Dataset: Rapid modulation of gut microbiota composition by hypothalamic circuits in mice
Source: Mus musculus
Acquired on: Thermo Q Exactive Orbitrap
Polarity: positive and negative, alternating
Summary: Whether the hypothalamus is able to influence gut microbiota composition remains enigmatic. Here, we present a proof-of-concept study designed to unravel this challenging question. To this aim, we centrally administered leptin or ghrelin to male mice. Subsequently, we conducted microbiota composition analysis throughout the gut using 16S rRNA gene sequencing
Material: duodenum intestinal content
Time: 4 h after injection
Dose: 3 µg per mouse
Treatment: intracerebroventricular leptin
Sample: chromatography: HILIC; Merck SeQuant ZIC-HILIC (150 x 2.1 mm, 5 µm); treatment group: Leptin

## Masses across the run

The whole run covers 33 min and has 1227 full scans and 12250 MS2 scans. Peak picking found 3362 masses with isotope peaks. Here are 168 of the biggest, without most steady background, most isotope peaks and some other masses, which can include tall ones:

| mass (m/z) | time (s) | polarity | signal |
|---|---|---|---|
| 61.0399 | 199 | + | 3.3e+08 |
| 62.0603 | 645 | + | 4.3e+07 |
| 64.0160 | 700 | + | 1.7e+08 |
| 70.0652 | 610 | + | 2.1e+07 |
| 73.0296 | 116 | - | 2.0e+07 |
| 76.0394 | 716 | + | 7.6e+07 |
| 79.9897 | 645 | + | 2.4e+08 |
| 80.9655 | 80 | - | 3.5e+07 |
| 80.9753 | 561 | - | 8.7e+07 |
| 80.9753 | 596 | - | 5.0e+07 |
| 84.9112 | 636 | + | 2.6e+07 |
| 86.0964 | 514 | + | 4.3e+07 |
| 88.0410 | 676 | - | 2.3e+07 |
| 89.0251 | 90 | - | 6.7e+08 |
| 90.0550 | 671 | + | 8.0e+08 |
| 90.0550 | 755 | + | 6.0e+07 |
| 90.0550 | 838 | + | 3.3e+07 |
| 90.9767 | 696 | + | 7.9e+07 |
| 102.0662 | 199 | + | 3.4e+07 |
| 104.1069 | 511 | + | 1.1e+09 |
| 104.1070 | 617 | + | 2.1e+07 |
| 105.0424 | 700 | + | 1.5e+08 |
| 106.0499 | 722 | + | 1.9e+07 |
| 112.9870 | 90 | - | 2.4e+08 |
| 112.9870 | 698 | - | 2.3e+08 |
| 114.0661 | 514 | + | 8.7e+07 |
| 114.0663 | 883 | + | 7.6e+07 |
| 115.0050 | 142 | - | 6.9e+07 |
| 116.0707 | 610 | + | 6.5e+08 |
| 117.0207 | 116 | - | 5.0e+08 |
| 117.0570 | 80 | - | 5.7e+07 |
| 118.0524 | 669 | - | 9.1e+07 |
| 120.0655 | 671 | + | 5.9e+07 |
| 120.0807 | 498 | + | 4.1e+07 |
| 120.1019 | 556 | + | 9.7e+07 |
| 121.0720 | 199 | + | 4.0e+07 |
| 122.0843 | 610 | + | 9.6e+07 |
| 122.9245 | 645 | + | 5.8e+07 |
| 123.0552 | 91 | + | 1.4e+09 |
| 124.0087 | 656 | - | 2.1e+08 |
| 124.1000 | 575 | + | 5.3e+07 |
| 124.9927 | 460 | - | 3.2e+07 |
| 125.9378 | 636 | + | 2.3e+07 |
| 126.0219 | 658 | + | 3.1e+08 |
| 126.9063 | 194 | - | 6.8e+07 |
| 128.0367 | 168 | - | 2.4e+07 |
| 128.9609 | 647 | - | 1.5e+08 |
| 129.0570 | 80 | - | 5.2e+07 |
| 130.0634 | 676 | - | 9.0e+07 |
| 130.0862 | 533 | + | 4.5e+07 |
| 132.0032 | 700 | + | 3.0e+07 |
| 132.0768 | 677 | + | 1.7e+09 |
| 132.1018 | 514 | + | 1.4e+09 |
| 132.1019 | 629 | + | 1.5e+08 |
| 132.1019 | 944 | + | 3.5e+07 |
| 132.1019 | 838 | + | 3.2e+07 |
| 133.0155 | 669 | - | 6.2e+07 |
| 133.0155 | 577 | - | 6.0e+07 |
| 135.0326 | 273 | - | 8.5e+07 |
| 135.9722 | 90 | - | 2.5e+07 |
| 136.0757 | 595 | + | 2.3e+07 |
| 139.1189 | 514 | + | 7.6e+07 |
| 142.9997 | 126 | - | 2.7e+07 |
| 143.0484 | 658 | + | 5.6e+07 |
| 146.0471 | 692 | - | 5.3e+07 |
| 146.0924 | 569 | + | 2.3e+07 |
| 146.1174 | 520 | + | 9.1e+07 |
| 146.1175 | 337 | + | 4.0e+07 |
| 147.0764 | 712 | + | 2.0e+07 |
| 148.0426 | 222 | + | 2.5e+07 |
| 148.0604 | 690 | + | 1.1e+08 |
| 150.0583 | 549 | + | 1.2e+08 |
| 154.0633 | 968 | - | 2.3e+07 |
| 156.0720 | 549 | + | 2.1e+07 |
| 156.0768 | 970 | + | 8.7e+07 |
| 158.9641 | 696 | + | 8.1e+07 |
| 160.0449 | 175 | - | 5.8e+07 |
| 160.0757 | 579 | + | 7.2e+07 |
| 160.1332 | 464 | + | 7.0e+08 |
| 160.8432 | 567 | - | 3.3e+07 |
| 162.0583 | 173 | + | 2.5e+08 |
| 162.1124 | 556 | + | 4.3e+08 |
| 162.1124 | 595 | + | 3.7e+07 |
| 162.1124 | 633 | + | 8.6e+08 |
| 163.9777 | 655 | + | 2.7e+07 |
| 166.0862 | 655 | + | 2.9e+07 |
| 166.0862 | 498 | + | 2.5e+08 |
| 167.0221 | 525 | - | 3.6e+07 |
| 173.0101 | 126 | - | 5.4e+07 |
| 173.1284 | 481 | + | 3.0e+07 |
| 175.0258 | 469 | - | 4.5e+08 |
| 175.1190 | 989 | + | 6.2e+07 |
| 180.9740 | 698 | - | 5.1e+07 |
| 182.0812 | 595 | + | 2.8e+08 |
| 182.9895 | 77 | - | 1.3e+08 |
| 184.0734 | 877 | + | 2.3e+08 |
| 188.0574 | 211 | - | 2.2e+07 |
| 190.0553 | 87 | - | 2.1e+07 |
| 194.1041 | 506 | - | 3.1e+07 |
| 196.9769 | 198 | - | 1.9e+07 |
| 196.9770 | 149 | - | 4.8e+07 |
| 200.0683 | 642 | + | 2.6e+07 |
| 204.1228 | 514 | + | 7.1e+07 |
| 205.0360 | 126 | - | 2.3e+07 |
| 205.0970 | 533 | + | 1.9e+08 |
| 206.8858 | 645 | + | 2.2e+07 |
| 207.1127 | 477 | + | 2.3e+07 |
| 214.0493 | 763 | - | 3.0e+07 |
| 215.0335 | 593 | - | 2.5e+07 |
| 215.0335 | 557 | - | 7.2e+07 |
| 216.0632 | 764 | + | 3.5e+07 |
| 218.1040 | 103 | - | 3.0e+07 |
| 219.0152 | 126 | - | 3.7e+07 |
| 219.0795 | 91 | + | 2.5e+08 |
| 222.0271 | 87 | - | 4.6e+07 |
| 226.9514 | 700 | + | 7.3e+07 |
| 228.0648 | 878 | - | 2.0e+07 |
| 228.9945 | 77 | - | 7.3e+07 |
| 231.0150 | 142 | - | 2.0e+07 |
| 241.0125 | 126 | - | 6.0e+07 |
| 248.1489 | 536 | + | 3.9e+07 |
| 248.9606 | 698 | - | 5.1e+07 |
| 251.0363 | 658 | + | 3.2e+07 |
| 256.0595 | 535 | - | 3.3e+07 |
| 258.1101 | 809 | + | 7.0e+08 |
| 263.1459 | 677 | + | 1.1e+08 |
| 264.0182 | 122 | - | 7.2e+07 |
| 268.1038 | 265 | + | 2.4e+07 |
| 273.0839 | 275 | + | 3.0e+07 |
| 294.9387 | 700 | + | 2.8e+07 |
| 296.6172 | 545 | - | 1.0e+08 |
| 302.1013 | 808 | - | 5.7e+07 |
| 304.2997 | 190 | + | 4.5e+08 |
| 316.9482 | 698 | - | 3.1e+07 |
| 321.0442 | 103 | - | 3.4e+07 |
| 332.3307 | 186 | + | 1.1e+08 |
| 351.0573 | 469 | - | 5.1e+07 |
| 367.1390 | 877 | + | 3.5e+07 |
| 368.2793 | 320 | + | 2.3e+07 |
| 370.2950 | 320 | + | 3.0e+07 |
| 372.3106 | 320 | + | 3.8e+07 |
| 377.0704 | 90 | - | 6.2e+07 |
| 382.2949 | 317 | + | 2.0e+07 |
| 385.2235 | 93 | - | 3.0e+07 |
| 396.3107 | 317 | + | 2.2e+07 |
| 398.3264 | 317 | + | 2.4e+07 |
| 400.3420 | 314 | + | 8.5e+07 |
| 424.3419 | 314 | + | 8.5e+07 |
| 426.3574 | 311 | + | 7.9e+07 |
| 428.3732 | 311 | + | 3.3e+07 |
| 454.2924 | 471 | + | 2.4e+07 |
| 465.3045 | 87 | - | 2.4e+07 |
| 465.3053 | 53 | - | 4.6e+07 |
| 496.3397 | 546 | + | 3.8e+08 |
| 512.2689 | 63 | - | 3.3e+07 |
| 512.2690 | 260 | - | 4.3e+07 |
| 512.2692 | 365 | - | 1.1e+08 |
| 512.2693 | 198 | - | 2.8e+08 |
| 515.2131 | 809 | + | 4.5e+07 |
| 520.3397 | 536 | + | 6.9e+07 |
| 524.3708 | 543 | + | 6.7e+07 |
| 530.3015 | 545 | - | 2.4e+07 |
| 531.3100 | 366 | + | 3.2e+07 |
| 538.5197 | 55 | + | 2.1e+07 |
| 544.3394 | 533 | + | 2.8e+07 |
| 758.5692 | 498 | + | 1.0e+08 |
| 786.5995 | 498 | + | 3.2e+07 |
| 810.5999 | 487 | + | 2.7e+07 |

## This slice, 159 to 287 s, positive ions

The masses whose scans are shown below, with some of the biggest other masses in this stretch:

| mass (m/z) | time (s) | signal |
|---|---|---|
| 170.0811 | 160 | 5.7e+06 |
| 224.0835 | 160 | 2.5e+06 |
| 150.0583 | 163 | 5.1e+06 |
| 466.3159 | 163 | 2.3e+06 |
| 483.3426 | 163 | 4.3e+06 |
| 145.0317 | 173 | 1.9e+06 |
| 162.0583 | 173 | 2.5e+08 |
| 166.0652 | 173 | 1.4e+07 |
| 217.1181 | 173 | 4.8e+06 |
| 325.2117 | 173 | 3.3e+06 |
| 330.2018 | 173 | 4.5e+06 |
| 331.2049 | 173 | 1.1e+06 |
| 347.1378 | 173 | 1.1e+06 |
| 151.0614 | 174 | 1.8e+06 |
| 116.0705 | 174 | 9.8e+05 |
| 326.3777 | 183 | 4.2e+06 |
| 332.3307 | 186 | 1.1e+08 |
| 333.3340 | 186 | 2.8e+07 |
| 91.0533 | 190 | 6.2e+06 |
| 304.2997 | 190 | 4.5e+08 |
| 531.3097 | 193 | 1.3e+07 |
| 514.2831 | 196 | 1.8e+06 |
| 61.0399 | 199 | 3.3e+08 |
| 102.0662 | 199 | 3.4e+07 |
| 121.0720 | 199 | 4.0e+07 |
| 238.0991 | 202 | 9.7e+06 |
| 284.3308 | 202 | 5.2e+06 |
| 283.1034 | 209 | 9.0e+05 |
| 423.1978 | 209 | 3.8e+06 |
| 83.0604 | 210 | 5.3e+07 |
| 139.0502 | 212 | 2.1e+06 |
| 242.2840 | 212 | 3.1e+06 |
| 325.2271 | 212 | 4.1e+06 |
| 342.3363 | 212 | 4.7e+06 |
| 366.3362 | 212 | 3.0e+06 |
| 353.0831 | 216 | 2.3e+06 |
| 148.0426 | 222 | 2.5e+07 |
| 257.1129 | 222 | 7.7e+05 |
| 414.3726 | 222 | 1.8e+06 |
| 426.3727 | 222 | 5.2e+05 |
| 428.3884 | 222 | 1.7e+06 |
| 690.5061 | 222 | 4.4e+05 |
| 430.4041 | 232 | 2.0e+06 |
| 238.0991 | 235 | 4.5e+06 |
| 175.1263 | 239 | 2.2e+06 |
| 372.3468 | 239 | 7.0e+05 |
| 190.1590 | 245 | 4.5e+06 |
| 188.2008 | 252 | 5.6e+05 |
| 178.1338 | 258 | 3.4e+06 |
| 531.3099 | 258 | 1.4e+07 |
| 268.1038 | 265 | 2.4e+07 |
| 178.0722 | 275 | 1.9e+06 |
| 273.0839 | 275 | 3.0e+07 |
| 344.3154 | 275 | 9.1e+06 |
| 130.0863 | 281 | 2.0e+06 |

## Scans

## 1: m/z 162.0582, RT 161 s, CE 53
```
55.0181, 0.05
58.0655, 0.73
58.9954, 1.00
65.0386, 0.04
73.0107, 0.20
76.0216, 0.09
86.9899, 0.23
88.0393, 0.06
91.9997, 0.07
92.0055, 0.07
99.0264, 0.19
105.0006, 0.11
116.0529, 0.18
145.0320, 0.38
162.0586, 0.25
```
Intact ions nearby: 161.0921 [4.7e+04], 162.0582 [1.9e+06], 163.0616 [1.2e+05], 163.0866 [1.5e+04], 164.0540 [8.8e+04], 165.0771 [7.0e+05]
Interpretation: Likely formula C6H11NO2S ([M+H]+, ion C6H12NO2S+).
Peak assignments: 55.0181 = C3H3O+ (loss of C3H9NOS) | 58.0655 = C3H8N+ (loss of C3H4O2S) | 58.9954 = C2H3S+ (loss of C4H9NO2) | 65.0386 = C5H5+ | 73.0107 = C3H5S+ (loss of C3H7NO2) | 76.0216 = C2H6NS+ (loss of C4H6O2) | 86.9899 = C3H3OS+ (loss of C3H9NO) | 88.0393 = C3H6NO2+ (loss of C3H6S) | 99.0264 = C5H7S+ (loss of CH5NO2) | 105.0006 = C3H5O2S+ (loss of C3H7N) | 116.0529 = C5H10NS+ (loss of CH2O2) | 145.0320 = C6H9O2S+ (loss of NH3) | 162.0586 = precursor
Ranked candidates for C6H11NO2S [M+H]+: CC1(C)NC(C(=O)O)CS1 (0.29) | 2-ethyl-1,3-thiazolidine-4-carboxylic acid, CCC1NC(C(=O)O)CS1 (0.24) | 6-methylthiomorpholine-3-carboxylic acid, CC1CNC(C(=O)O)CS1 (0.04) | none of these (0.43)

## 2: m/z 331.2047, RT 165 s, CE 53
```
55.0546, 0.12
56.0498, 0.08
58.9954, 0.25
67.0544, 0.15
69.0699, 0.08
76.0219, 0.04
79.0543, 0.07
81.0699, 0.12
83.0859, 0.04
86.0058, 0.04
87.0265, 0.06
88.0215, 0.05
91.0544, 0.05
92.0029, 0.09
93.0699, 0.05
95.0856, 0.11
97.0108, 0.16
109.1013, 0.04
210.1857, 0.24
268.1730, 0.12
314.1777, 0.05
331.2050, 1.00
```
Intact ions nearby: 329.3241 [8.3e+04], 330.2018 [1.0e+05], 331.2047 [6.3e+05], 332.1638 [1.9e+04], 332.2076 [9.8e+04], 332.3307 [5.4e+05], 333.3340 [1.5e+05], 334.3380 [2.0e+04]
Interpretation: Likely formula C16H30N2O3S ([M+H]+, ion C16H31N2O3S+).
Peak assignments: 55.0546 = C4H7+ | 56.0498 = C3H6N+ | 58.9954 = C2H3S+ | 67.0544 = C5H7+ | 69.0699 = C5H9+ | 76.0219 = C2H6NS+ | 79.0543 = C6H7+ | 81.0699 = C6H9+ | 83.0859 = C6H11+ | 86.0058 = C3H4NS+ | 87.0265 = C4H7S+ | 88.0215 = C3H6NS+ | 91.0544 = C7H7+ | 93.0699 = C7H9+ | 95.0856 = C7H11+ | 97.0108 = C5H5S+ | 109.1013 = C8H13+ | 210.1857 = C13H24NO+ (loss of C3H7NO2S) | 268.1730 = C15H26NOS+ (loss of CH5NO2) | 331.2050 = precursor

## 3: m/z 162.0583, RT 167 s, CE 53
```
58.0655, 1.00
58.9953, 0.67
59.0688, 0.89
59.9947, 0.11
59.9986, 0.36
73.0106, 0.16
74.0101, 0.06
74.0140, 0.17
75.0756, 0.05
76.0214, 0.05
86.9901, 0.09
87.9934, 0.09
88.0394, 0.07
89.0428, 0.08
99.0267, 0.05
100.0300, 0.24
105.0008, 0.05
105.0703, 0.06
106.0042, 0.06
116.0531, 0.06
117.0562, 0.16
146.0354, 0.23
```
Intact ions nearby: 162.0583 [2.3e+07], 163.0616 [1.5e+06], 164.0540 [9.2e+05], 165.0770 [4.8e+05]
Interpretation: Likely formula C6H11NO2S ([M+H]+, ion C6H12NO2S+). Likely class: Carboxylic acids and derivatives.
Peak assignments: 58.0655 = C3H8N+ (loss of C3H4O2S) | 58.9953 = C2H3S+ (loss of C4H9NO2) | 73.0106 = C3H5S+ (loss of C3H7NO2) | 86.9901 = C3H3OS+ (loss of C3H9NO) | 88.0394 = C3H6NO2+ (loss of C3H6S) | 89.0428 = C4H9S+ (loss of C2H3NO2) | 99.0267 = C5H7S+ (loss of CH5NO2) | 105.0008 = C3H5O2S+ (loss of C3H7N) | 116.0531 = C5H10NS+ (loss of CH2O2)
Ranked candidates for C6H11NO2S [M+H]+: 2-ethyl-1,3-thiazolidine-4-carboxylic acid, CCC1NC(C(=O)O)CS1 (0.30) | CC1(C)NC(C(=O)O)CS1 (0.24) | none of these (0.46)

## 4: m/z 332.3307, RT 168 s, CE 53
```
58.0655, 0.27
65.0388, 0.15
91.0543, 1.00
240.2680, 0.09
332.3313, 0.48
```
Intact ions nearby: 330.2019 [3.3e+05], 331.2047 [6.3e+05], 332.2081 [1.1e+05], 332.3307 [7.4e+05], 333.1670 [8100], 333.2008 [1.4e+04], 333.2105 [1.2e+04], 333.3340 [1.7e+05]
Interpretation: Composition C23H42N+; not identified further.
Peak assignments: 58.0655 = C3H8N+ | 65.0388 = C5H5+ | 91.0543 = C7H7+ | 240.2680 = C16H34N+ (loss of C7H8) | 332.3313 = precursor

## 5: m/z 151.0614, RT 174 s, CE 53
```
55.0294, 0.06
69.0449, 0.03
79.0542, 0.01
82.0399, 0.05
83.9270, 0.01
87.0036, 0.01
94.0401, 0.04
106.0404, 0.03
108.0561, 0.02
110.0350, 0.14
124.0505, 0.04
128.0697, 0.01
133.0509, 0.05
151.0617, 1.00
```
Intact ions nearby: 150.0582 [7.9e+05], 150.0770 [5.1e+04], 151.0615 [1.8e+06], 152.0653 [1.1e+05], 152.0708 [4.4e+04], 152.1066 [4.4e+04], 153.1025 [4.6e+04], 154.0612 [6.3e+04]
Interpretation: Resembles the [M+H]+ spectrum of Hypoxanthine (O=c1[nH]cnc2[nH]cnc12, m/z 137.0458); the precursor differs by +CH2. (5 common, 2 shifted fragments) Formula C6H6N4O, [M+H]+. Treat the relationship as a lead only.
Peak assignments: 55.0294 = C2H3N2+ (loss of C4H4N2O) | 69.0449 = C3H5N2+ (loss of C3H2N2O) | 82.0399 = C3H4N3+ (loss of C3H3NO) | 94.0401 = C4H4N3+ (loss of C2H3NO) | 106.0404 = C5H4N3+ (loss of CH3NO) | 108.0561 = C5H6N3+ (loss of HNCO) | 110.0350 = C4H4N3O+ (loss of C2H3N) | 124.0505 = C5H6N3O+ (loss of HCN) | 133.0509 = C6H5N4+ (loss of H2O) | 151.0617 = precursor

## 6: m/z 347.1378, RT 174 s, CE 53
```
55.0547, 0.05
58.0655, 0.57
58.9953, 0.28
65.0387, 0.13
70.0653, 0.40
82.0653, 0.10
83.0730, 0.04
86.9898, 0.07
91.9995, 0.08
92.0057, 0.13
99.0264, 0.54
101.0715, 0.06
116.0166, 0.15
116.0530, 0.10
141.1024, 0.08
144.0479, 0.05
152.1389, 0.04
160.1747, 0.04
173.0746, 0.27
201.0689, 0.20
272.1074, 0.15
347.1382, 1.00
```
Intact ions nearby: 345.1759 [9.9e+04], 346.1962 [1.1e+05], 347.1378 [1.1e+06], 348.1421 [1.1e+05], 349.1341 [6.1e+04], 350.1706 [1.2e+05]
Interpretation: Small ions: 141.1024 C7H13N2O+, 82.0653 C5H8N+, 70.0653 C4H8N+, 65.0387 C5H5+, 58.0655 C3H8N+, 55.0547 C4H7+. Candidate ion formulas, none certain: C13H23N4O5S+, score 0.08. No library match.

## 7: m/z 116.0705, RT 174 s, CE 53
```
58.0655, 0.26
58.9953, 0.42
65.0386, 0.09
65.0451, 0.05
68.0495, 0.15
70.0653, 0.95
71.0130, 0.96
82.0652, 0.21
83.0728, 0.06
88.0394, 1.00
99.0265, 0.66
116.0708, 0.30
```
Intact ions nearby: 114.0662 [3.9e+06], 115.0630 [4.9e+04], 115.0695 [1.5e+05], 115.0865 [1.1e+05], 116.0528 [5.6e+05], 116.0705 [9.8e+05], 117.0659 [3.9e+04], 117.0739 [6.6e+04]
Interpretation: Likely formula C5H9NO2 ([M+H]+, ion C5H10NO2+).
Peak assignments: 58.0655 = C3H8N+ (loss of C2H2O2) | 68.0495 = C4H6N+ (loss of CH4O2) | 70.0653 = C4H8N+ (loss of CH2O2) | 71.0130 = C3H3O2+ (loss of C2H7N) | 88.0394 = C3H6NO2+ (loss of C2H4) | 116.0708 = precursor

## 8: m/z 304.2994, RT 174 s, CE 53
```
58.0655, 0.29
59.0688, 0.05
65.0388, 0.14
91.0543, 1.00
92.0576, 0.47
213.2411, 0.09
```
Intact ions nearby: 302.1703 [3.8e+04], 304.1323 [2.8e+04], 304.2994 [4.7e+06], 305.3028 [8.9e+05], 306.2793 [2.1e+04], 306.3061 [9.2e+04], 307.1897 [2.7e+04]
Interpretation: Benzododecinium, CCCCCCCCCCCC[N+](C)(C)Cc1ccccc1 or a close isomer (C21H38N, [M]+).
Peak assignments: 58.0655 = C3H8N+ | 65.0388 = C5H5+ | 91.0543 = C7H7+

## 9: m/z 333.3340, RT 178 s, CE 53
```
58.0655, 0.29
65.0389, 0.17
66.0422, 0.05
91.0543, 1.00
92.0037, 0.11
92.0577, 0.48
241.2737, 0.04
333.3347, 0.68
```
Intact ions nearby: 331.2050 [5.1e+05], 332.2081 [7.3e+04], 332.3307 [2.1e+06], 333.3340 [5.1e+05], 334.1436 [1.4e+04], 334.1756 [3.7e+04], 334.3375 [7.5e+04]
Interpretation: Likely Benzyl-dimethyl-tetradecylammonium, CCCCCCCCCCCCCC[N+](C)(C)Cc1ccccc1 or a close isomer (C23H42N, [M]+). The selected precursor is its M+1 isotope peak.

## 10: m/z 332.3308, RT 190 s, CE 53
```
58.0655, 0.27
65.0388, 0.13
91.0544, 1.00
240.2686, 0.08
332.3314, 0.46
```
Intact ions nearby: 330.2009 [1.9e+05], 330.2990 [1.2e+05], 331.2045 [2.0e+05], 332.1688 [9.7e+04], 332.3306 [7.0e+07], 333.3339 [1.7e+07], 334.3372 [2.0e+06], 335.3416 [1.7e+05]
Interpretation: Composition C23H42N+; not identified further. Likely class: Benzene and substituted derivatives.
Peak assignments: 58.0655 = C3H8N+ | 65.0388 = C5H5+ | 91.0544 = C7H7+ | 240.2686 = C16H34N+ (loss of C7H8) | 332.3314 = precursor

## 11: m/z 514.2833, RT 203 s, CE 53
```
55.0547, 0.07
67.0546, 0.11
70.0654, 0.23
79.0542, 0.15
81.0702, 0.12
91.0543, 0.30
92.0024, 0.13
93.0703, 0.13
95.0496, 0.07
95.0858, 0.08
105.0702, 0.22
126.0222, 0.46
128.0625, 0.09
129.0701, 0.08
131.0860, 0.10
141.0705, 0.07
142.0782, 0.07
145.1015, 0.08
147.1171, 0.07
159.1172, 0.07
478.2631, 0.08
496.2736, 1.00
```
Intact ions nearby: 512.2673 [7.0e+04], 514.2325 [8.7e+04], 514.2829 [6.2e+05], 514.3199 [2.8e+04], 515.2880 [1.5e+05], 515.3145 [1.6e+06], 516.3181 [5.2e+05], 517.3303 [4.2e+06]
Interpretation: Tentative composition C26H44NO7S+.
Peak assignments: 55.0547 = C4H7+ | 67.0546 = C5H7+ | 70.0654 = C4H8N+ | 79.0542 = C6H7+ | 81.0702 = C6H9+ | 91.0543 = C7H7+ | 93.0703 = C7H9+ | 95.0496 = C6H7O+ | 95.0858 = C7H11+ | 105.0702 = C8H9+ | 126.0222 = C2H8NO3S+ | 129.0701 = C10H9+ | 131.0860 = C10H11+ | 141.0705 = C11H9+ | 145.1015 = C11H13+ | 147.1171 = C11H15+ | 159.1172 = C12H15+ | 478.2631 = C26H40NO5S+ (loss of 2 H2O) | 496.2736 = C26H42NO6S+ (loss of H2O)

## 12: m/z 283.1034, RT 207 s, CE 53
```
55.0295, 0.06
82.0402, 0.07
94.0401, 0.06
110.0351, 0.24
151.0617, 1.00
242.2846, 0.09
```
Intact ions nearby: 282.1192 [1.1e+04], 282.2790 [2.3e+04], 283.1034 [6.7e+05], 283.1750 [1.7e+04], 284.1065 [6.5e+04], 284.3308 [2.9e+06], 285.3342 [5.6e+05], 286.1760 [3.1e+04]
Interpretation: Level 2: 1-Methylinosine | C11H14N4O5 | [M+H]+ | Cn1cnc2c(ncn2C2OC(CO)C(O)C2O)c1=O.
Peak assignments: 55.0295 = C2H3N2+ | 82.0402 = C3H4N3+ | 94.0401 = C4H4N3+ (loss of C7H11NO5) | 110.0351 = C4H4N3O+ (loss of C7H11NO4) | 151.0617 = C6H7N4O+ (piece *n1cnc2c(=O)n(C)cnc21)

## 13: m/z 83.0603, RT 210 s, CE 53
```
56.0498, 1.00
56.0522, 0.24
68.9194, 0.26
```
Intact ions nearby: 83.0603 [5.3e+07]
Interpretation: Composition C4H7N2+; not identified further. May be an in-source fragment.
Peak assignments: 56.0498 = C3H6N+ (loss of HCN)

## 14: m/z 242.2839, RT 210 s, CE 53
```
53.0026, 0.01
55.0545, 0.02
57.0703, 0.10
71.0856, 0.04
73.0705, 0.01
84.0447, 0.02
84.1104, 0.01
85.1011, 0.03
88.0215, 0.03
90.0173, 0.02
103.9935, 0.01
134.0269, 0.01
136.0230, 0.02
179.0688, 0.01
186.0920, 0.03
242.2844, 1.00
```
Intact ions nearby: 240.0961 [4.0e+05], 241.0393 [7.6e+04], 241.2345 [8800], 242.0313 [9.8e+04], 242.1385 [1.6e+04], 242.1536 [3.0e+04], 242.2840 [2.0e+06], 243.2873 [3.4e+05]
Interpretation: Composition C16H36N+; not identified further. Likely class: Organonitrogen compounds.
Peak assignments: 55.0545 = C4H7+ | 57.0703 = C4H9+ (loss of C12H27N) | 71.0856 = C5H11+ (loss of C11H25N) | 85.1011 = C6H13+ (loss of C10H23N) | 242.2844 = precursor

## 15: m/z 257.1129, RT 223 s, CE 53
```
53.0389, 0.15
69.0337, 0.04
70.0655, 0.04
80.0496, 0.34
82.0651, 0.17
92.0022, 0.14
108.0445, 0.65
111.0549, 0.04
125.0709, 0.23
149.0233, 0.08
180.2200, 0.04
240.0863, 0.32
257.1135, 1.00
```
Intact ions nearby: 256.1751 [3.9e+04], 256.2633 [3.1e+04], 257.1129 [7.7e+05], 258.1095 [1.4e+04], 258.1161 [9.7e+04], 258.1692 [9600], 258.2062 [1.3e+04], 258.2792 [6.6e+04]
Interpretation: Likely formula C11H16N2O5 ([M+H]+, ion C11H17N2O5+).
Peak assignments: 53.0389 = C4H5+ | 69.0337 = C4H5O+ (loss of C7H12N2O4) | 70.0655 = C4H8N+ (loss of C7H9NO5) | 80.0496 = C5H6N+ (loss of C6H11NO5) | 82.0651 = C5H8N+ (loss of C6H9NO5) | 108.0445 = C6H6NO+ (loss of C5H11NO4) | 111.0549 = C5H7N2O+ (loss of C6H10O4) | 125.0709 = C6H9N2O+ (loss of C5H8O4) | 149.0233 = C8H5O3+ | 240.0863 = C11H14NO5+ (loss of NH3) | 257.1135 = precursor
Ranked candidates for C11H16N2O5 [M+H]+: 1-(beta-Ribofuranosyl)-1,4-dihydronicotinamide, NC(=O)C1=CN(C2OC(CO)C(O)C2O)C=CC1 (0.42) | none of these (0.58)

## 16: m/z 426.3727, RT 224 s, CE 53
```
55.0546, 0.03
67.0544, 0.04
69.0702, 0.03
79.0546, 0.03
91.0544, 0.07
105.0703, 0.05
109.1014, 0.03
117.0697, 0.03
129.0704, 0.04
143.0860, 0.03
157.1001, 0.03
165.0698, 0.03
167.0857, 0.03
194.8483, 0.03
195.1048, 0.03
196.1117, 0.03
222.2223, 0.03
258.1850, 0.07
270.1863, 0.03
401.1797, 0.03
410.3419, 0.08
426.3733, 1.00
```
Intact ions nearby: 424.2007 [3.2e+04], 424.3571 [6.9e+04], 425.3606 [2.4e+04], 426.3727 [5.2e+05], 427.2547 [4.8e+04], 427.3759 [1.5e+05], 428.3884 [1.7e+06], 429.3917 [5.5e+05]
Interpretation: Candidate ion formulas, none certain: C29H48NO+, score 0.90. The first would be C29H47NO as [M+H]+. If C29H48NO+: assigned ions: 410.3419 C28H44NO+, 270.1863 C18H24NO+, 258.1850 C17H24NO+, 222.2223 C15H28N+, 196.1117 C14H14N+, 167.0857 C13H11+, 165.0698 C13H9+, 143.0860 C11H11+, 129.0704 C10H9+, 117.0697 C9H9+, 109.1014 C8H13+, 105.0703 C8H9+, 91.0544 C7H7+, 79.0546 C6H7+, 69.0702 C5H9+, 67.0544 C5H7+, 55.0546 C4H7+. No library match.

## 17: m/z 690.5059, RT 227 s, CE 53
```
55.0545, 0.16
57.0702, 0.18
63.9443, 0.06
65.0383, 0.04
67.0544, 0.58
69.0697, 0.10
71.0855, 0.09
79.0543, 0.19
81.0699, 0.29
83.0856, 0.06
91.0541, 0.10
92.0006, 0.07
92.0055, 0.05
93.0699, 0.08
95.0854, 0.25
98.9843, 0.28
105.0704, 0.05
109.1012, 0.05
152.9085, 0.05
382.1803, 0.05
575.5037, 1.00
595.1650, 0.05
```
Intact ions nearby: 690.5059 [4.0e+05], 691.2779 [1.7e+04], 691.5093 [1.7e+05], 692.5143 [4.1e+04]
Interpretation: Composition C37H73NO8P+; not identified further.
Peak assignments: 55.0545 = C4H7+ | 57.0702 = C4H9+ | 65.0383 = C5H5+ | 67.0544 = C5H7+ | 69.0697 = C5H9+ | 71.0855 = C5H11+ | 79.0543 = C6H7+ | 81.0699 = C6H9+ | 83.0856 = C6H11+ | 91.0541 = C7H7+ | 93.0699 = C7H9+ | 95.0854 = C7H11+ | 98.9843 = H4O4P+ | 105.0704 = C8H9+ | 109.1012 = C8H13+

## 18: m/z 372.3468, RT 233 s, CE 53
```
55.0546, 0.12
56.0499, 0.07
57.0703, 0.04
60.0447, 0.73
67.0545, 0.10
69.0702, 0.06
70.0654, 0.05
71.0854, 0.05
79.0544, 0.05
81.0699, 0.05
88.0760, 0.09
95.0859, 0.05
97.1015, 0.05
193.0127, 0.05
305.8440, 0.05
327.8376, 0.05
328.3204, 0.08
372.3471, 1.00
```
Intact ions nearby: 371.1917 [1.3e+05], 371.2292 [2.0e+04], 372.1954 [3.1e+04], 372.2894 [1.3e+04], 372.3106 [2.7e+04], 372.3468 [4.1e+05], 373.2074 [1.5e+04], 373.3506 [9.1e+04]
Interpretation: Likely formula C22H45NO3 ([M+H]+, ion C22H46NO3+).
Peak assignments: 55.0546 = C4H7+ | 56.0499 = C3H6N+ | 57.0703 = C4H9+ | 60.0447 = C2H6NO+ | 67.0545 = C5H7+ | 69.0702 = C5H9+ | 70.0654 = C4H8N+ | 71.0854 = C5H11+ | 79.0544 = C6H7+ | 81.0699 = C6H9+ | 88.0760 = C4H10NO+ | 95.0859 = C7H11+ | 97.1015 = C7H13+ | 328.3204 = C20H42NO2+ (loss of C2H4O) | 372.3471 = precursor

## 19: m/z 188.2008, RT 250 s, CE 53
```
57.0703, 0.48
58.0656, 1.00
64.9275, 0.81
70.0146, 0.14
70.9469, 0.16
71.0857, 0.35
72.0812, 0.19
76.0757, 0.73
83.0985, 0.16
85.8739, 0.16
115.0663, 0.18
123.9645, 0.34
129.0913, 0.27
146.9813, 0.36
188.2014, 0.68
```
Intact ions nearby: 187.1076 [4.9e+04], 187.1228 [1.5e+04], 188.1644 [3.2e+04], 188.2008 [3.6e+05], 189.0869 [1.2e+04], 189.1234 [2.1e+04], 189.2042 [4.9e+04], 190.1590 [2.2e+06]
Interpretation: Likely formula C11H25NO ([M+H]+, ion C11H26NO+).
Peak assignments: 57.0703 = C4H9+ (loss of C7H17NO) | 58.0656 = C3H8N+ (loss of C8H18O) | 71.0857 = C5H11+ (loss of C6H15NO) | 72.0812 = C4H10N+ (loss of C7H16O) | 76.0757 = C3H10NO+ (loss of C8H16) | 188.2014 = precursor
Ranked candidates for C11H25NO [M+H]+: CCCCC(CC)COCCCN (0.51) | 3-(octan-3-ylamino)propan-1-ol, CCCCCC(CC)NCCCO (0.07) | CCCCCC(CC)NCC(C)O (in silico) (0.06) | none of these (0.36)

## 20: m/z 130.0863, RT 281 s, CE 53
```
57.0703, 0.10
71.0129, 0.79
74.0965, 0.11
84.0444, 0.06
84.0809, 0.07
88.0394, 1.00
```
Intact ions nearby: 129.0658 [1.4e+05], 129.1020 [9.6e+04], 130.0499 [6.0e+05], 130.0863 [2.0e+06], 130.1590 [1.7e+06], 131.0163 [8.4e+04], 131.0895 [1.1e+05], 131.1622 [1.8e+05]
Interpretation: Likely formula C6H11NO2 ([M+H]+, ion C6H12NO2+).
Peak assignments: 57.0703 = C4H9+ (loss of C2H3NO2) | 71.0129 = C3H3O2+ (loss of C3H9N) | 74.0965 = C4H12N+ (loss of C2O2) | 84.0444 = C4H6NO+ (loss of C2H6O) | 84.0809 = C5H10N+ (loss of CH2O2) | 88.0394 = C3H6NO2+ (loss of C3H6)
Ranked candidates for C6H11NO2 [M+H]+: CC(C)NC(=O)C=CO (in silico) (0.09) | 3-propoxyprop-2-enamide, CCCOC=CC(N)=O (0.03) | 3-hydroxy-N-propylprop-2-enamide, CCCNC(=O)C=CO (0.03) | none of these (0.85)

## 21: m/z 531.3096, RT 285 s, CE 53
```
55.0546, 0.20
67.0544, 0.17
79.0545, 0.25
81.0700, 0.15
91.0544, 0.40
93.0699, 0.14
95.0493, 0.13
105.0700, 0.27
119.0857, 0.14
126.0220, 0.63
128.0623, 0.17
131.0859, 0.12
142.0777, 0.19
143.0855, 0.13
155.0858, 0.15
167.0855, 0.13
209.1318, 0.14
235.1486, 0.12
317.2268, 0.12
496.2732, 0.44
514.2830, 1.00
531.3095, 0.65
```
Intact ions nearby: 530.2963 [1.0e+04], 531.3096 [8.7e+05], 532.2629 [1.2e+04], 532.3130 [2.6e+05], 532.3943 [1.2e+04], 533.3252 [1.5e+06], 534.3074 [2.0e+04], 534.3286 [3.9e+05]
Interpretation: C26H47N2O7S+ fits the precursor's mass; [M+NH4]+ of C26H43NO7S. Structure not assigned.
Peak assignments: 55.0546 = C4H7+ | 67.0544 = C5H7+ | 79.0545 = C6H7+ | 81.0700 = C6H9+ | 91.0544 = C7H7+ | 93.0699 = C7H9+ | 95.0493 = C6H7O+ | 105.0700 = C8H9+ | 119.0857 = C9H11+ | 126.0220 = C2H8NO3S+ | 128.0623 = C10H8+• | 131.0859 = C10H11+ | 142.0777 = C11H10+• | 143.0855 = C11H11+ | 155.0858 = C12H11+ | 496.2732 = C26H42NO6S+ (loss of H2O + NH3) | 514.2830 = C26H44NO7S+ (loss of NH3) | 531.3095 = precursor

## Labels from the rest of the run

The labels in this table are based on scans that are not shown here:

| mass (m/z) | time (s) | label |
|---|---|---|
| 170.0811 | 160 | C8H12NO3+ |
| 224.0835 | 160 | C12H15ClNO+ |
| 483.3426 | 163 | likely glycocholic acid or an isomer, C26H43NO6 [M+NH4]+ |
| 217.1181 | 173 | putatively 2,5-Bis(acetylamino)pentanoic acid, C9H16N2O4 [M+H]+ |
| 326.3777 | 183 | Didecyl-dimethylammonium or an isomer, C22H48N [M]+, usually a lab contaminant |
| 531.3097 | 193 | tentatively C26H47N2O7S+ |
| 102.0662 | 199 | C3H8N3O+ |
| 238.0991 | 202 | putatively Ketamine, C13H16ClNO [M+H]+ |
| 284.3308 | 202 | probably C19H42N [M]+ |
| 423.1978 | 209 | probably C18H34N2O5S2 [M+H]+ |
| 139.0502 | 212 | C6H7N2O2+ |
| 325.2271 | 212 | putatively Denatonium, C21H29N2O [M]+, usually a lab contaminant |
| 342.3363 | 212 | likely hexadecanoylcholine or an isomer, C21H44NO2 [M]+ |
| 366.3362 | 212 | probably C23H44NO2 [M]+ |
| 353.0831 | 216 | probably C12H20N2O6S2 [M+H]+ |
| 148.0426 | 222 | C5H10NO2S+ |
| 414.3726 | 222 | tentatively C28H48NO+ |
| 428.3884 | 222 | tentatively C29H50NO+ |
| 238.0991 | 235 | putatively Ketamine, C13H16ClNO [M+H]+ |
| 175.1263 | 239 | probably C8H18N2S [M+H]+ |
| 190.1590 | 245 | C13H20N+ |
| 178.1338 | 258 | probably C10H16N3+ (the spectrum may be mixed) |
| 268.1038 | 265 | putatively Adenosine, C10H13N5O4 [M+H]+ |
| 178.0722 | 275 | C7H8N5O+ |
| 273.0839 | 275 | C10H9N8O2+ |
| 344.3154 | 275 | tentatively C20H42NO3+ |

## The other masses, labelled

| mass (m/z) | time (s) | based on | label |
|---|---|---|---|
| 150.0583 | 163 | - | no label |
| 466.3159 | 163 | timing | probably [M+H]+ of the molecule that gives 483.3426 (likely glycocholic acid or an isomer) |
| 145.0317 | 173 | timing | probably [M+H-NH3]+ of the molecule that gives 162.0583 (C6H11NO2S) |
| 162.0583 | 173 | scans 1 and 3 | probably C6H11NO2S [M+H]+ |
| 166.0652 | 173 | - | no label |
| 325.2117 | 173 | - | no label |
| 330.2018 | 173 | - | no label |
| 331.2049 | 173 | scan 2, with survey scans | probably an isotope peak of 330.2018, and not the ion that its scan alone suggests |
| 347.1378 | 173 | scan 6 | no label |
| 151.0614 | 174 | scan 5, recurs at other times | probably C6H6N4O [M+H]+ (perhaps background, or a peak's tail) |
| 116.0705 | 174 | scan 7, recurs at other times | probably C5H9NO2 [M+H]+ (perhaps background, or a peak's tail) |
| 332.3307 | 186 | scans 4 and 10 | C23H42N+ |
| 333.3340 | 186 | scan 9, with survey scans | probably an isotope peak of 332.3307 |
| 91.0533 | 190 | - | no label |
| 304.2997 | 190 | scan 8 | Benzododecinium or an isomer, C21H38N [M]+, usually a lab contaminant |
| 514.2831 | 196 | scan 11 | tentatively C26H44NO7S+ |
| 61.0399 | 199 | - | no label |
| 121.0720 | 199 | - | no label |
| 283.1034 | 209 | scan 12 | putatively 1-Methylinosine, C11H14N4O5 [M+H]+ |
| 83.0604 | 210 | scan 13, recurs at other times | C4H7N2+ (perhaps background, or a peak's tail) |
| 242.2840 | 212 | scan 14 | C16H36N+ |
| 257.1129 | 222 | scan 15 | probably C11H16N2O5 [M+H]+ |
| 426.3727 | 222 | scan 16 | no label |
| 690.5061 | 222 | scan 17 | C37H73NO8P+ |
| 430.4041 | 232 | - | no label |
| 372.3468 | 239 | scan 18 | probably C22H45NO3 [M+H]+ |
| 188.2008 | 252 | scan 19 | probably C11H25NO [M+H]+ |
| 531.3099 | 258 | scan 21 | probably C26H43NO7S [M+NH4]+ |
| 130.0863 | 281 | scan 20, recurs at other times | probably C6H11NO2 [M+H]+ (perhaps background, or a peak's tail) |

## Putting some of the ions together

- At 163 s, 2 masses probably come from one molecule, likely glycocholic acid or an isomer (C26H43NO6): 483.3426 [M+NH4]+ and 466.3159 [M+H]+.
- At 173 s, 2 masses probably come from one molecule, C6H11NO2S: 162.0583 [M+H]+ and 145.0317 [M+H-NH3]+.